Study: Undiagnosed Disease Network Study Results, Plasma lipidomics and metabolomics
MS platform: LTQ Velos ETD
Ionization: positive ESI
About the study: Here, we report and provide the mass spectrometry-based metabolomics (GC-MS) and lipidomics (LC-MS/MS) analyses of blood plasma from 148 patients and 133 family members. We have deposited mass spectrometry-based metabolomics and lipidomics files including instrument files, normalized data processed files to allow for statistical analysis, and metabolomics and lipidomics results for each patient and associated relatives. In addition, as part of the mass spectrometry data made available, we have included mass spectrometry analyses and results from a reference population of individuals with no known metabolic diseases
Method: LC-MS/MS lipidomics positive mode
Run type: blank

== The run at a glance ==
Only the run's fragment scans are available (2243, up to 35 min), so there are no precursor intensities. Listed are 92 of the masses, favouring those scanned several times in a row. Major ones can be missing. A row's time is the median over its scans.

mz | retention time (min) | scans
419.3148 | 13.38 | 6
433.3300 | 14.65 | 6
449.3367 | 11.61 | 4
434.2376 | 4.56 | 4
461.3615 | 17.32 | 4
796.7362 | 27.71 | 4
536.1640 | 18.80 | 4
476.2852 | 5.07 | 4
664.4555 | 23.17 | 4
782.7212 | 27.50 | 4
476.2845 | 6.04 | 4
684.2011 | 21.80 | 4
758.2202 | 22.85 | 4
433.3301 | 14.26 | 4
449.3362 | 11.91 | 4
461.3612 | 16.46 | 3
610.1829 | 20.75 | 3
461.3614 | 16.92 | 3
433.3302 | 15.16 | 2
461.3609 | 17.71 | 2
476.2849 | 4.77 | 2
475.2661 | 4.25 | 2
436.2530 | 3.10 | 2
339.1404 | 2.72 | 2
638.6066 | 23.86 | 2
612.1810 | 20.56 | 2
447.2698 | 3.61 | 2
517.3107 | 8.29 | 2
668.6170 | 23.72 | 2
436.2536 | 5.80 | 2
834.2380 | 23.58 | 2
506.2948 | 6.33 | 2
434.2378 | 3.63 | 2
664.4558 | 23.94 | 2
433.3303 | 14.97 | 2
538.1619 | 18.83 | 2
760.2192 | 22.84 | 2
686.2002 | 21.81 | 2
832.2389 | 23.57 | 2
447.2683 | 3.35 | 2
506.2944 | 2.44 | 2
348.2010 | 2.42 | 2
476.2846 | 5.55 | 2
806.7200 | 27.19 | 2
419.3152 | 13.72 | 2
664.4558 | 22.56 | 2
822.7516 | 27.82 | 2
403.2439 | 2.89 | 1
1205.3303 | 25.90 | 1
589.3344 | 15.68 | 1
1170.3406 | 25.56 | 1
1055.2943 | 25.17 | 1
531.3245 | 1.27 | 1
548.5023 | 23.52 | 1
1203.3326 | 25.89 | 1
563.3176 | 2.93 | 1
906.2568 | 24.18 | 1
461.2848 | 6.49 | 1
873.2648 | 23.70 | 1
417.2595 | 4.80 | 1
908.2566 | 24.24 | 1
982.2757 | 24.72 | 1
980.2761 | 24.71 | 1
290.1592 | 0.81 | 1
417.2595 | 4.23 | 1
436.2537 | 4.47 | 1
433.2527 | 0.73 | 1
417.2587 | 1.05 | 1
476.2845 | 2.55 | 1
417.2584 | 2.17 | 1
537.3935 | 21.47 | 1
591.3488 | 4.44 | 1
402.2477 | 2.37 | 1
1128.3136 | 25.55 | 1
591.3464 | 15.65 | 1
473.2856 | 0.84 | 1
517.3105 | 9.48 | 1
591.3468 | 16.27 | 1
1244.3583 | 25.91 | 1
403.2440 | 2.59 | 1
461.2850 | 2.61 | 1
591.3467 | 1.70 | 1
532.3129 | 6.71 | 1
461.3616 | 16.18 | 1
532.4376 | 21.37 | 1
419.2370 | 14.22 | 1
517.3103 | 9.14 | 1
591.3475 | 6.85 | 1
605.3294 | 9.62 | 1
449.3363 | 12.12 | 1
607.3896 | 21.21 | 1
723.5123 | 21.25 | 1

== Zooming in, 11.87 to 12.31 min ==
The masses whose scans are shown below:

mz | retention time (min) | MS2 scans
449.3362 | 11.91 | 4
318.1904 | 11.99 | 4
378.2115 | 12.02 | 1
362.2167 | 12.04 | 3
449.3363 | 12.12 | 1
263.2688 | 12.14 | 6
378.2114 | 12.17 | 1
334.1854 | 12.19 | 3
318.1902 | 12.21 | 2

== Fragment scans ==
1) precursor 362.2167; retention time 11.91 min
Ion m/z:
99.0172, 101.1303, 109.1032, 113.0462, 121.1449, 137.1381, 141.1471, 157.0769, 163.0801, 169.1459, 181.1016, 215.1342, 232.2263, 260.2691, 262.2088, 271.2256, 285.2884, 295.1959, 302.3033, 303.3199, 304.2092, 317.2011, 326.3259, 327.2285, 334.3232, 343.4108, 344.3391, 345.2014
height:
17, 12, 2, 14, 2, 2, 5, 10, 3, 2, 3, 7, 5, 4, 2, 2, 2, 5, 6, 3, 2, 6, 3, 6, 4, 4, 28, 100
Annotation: The ion is C17H32NO7+. This scan alone may not settle the call.

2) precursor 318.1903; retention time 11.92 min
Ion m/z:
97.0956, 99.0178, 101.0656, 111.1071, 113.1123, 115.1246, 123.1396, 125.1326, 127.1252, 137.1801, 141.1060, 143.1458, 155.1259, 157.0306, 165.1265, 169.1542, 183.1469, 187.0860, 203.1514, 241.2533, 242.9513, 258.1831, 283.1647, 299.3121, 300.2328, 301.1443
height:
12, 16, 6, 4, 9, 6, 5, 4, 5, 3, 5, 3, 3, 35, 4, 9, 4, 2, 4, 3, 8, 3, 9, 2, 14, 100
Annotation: The ion is C15H28NO6+. This scan alone may not settle the call. Some main peaks are unassigned, so the spectrum may be mixed.

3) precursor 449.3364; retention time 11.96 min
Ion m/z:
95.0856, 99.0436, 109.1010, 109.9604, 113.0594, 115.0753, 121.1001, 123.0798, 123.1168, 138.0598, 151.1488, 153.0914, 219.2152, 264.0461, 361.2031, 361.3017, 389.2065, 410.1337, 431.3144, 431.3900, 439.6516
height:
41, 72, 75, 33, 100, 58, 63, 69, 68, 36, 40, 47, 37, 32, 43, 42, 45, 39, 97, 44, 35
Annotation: Best ion formula, uncertain: C26H45N2O4+. This scan alone may not settle the call. Estimated probability 0.78.
Assigned peaks: m/z 95.0856 C7H11+; m/z 99.0436 C5H7O2+; m/z 109.1010 C8H13+; m/z 113.0594 C6H9O2+; m/z 115.0753 C6H11O2+; m/z 121.1001 C9H13+; m/z 123.0798 C8H11O+; m/z 123.1168 C9H15+; m/z 151.1488 C11H19+; m/z 153.0914 C9H13O2+

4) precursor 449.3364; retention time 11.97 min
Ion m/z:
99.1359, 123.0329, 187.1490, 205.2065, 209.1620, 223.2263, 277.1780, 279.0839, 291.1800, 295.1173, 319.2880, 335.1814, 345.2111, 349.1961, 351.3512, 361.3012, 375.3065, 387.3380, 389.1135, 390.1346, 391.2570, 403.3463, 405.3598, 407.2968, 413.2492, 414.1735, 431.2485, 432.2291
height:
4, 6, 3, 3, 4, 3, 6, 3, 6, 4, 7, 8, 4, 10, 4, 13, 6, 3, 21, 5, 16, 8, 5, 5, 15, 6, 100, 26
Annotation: Best ion formula, uncertain: C26H45N2O4+. This scan alone may not settle the call.

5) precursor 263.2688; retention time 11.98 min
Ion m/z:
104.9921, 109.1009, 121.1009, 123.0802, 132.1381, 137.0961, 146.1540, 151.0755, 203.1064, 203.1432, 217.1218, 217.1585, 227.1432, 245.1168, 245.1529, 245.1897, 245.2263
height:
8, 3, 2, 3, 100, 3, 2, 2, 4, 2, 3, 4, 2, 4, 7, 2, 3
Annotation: Best ion formula, uncertain: C14H35N2O2+. Estimated probability 0.74.
Assigned peaks: m/z 132.1381 C7H18NO+

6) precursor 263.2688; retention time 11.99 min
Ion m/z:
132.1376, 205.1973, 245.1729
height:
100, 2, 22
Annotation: Best ion formula, uncertain: C14H35N2O2+. This scan alone may not settle the call. Estimated probability 0.73.
Assigned peaks: m/z 132.1376 C7H18NO+

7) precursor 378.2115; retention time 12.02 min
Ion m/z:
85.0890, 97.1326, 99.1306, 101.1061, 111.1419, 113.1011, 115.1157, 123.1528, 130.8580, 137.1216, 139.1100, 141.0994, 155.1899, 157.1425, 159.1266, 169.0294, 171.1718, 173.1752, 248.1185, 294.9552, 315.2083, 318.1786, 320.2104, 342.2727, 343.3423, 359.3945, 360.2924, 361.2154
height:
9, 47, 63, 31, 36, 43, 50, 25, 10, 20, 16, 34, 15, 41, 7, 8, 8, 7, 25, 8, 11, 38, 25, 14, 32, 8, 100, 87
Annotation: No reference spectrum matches. No formula scored well. By mass alone: 173.1752 C8H21N4+, 101.1061 C5H13N2+.

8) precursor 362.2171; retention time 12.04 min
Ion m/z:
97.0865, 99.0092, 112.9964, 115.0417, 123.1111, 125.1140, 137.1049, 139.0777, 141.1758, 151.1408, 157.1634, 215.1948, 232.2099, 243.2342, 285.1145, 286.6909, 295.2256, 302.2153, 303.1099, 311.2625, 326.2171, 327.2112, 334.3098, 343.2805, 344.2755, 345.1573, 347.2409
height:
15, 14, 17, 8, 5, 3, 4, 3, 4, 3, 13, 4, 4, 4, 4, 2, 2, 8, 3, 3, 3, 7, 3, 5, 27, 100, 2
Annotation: Best ion formula, uncertain: C17H32NO7+. This scan alone may not settle the call.

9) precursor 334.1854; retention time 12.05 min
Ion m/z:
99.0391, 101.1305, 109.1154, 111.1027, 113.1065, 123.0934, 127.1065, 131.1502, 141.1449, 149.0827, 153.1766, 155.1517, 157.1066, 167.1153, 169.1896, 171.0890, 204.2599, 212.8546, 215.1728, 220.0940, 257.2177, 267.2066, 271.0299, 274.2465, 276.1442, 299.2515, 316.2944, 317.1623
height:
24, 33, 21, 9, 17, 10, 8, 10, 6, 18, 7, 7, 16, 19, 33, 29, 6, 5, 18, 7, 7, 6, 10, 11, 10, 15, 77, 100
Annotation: Best ion formula, uncertain: C15H28NO7+. This scan alone may not settle the call.

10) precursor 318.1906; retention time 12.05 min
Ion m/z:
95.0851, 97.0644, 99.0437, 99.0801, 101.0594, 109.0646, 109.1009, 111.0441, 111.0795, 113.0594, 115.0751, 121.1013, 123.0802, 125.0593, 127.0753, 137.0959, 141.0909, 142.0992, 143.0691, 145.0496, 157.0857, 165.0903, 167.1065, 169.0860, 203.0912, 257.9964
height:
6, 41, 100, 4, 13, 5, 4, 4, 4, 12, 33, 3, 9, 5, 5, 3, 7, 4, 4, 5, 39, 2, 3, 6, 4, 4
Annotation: C15H28NO6+; most likely C15H24O6 as [M+NH4]+. No structure assigned. Estimated probability 0.87.
Assigned peaks: m/z 95.0851 C7H11+; m/z 97.0644 C6H9O+; m/z 99.0437 C5H7O2+; m/z 101.0594 C5H9O2+; m/z 109.0646 C7H9O+; m/z 111.0441 C6H7O2+; m/z 113.0594 C6H9O2+; m/z 115.0751 C6H11O2+; m/z 123.0802 C8H11O+; m/z 125.0593 C7H9O2+; m/z 127.0753 C7H11O2+; m/z 141.0909 C8H13O2+; m/z 145.0496 C6H9O4+; m/z 157.0857 C8H13O3+; m/z 169.0860 C9H13O3+; m/z 203.0912 C9H15O5+
Possible structures for C15H24O6 [M+NH4]+ (probability): CC=COC1C(C2COC(C)(C)O2)OC2OC(C)(C)OC21 0.11; not listed 0.89

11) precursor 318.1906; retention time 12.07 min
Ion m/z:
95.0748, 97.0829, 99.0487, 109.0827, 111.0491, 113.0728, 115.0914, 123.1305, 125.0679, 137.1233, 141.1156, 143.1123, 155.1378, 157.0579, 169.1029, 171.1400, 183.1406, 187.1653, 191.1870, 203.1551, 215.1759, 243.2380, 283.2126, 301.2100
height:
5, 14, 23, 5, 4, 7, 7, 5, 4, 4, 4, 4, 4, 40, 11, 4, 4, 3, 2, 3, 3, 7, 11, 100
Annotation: The ion is C15H28NO6+. This scan alone may not settle the call. Some main peaks are unassigned, so the spectrum may be mixed.

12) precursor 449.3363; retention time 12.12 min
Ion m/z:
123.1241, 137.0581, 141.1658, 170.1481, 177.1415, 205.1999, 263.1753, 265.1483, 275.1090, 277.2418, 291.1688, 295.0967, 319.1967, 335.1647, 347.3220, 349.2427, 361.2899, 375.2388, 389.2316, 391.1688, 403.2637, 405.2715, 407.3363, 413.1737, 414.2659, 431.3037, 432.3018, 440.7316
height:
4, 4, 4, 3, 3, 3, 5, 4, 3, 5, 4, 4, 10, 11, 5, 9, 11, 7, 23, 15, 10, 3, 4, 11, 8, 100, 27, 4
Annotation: Best ion formula, uncertain: C26H45N2O4+. Estimated probability 0.53.
Assigned peaks: m/z 263.1753 C15H23N2O2+; m/z 431.3037 C26H41NO4+•

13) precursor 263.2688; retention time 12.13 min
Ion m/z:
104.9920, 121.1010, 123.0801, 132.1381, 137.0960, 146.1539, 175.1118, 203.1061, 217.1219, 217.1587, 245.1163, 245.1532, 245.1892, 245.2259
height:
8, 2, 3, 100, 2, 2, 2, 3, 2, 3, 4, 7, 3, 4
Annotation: Best ion formula, uncertain: C14H35N2O2+. Estimated probability 0.74.
Assigned peaks: m/z 132.1381 C7H18NO+

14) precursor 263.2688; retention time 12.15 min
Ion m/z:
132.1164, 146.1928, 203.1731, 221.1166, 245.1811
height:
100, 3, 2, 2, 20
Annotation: Best ion formula, uncertain: C14H35N2O2+. This scan alone may not settle the call. Some main peaks are unassigned, so the spectrum may be mixed.

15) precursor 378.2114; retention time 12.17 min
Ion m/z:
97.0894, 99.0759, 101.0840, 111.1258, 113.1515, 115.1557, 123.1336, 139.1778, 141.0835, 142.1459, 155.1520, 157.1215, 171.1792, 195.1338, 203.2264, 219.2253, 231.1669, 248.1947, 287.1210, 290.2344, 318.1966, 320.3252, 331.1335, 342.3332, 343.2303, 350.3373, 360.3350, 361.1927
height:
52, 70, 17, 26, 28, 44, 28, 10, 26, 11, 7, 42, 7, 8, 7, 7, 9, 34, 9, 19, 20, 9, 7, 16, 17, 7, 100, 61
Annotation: Best ion formula, uncertain: C17H32NO8+. This scan alone may not settle the call.

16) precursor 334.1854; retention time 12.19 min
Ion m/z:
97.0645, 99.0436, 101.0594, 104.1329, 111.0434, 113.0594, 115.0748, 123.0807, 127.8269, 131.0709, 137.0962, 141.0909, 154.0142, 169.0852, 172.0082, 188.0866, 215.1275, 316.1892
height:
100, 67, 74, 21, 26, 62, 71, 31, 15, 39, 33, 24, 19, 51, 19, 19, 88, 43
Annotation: C15H28NO7+; most likely C15H24O7 as [M+NH4]+. No structure assigned. This scan alone may not settle the call. Estimated probability 0.71.
Assigned peaks: m/z 97.0645 C6H9O+; m/z 99.0436 C5H7O2+; m/z 101.0594 C5H9O2+; m/z 111.0434 C6H7O2+; m/z 113.0594 C6H9O2+; m/z 115.0748 C6H11O2+; m/z 123.0807 C8H11O+; m/z 131.0709 C6H11O3+; m/z 137.0962 C9H13O+; m/z 141.0909 C8H13O2+; m/z 154.0142 C6H4NO4+; m/z 169.0852 C9H13O3+; m/z 215.1275 C11H19O4+

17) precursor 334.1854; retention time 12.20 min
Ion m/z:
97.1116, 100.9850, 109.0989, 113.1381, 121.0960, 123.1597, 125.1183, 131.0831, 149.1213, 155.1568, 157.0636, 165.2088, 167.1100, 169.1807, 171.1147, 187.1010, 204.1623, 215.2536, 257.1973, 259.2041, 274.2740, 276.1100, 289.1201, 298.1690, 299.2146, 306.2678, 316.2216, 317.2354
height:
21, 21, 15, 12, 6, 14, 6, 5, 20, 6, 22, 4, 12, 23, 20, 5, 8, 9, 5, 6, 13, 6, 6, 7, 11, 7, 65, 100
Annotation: The ion is C15H28NO7+. This scan alone may not settle the call.

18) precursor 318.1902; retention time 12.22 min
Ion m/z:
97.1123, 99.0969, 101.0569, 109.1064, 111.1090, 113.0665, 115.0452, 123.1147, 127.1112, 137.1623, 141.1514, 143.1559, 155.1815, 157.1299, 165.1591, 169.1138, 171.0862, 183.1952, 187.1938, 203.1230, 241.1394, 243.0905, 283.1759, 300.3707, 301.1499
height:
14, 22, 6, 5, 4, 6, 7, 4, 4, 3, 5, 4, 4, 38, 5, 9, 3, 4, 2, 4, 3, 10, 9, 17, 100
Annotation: The ion is C15H28NO6+. This scan alone may not settle the call.

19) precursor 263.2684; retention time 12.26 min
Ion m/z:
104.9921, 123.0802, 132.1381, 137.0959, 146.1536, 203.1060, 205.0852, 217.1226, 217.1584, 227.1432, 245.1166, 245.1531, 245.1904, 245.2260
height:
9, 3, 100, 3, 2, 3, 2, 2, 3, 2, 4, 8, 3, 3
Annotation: Best ion formula, uncertain: C14H35N2O2+. Estimated probability 0.74.
Assigned peaks: m/z 132.1381 C7H18NO+

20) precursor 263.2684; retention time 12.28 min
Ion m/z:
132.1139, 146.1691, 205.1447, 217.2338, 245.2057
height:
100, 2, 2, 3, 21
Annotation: Best ion formula, uncertain: C14H35N2O2+. This scan alone may not settle the call. Estimated probability 0.73.

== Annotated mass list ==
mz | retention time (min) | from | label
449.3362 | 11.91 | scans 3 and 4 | tentatively C26H45N2O4+
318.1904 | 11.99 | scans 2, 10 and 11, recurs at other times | probably C15H24O6 [M+NH4]+ (perhaps background, or a peak's tail)
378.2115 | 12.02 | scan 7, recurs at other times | unknown (perhaps background, or a peak's tail)
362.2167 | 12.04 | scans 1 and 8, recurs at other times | probably C17H32NO7+ (perhaps background, or a peak's tail)
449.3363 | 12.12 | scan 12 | tentatively C26H45N2O4+
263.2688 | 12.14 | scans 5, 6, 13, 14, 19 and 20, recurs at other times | tentatively C14H35N2O2+ (perhaps background, or a peak's tail)
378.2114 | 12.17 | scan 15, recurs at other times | tentatively C17H32NO8+ (perhaps background, or a peak's tail)
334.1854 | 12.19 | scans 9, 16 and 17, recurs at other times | probably C15H24O7 [M+NH4]+ (perhaps background, or a peak's tail)
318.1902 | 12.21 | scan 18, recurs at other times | probably C15H28NO6+ (perhaps background, or a peak's tail)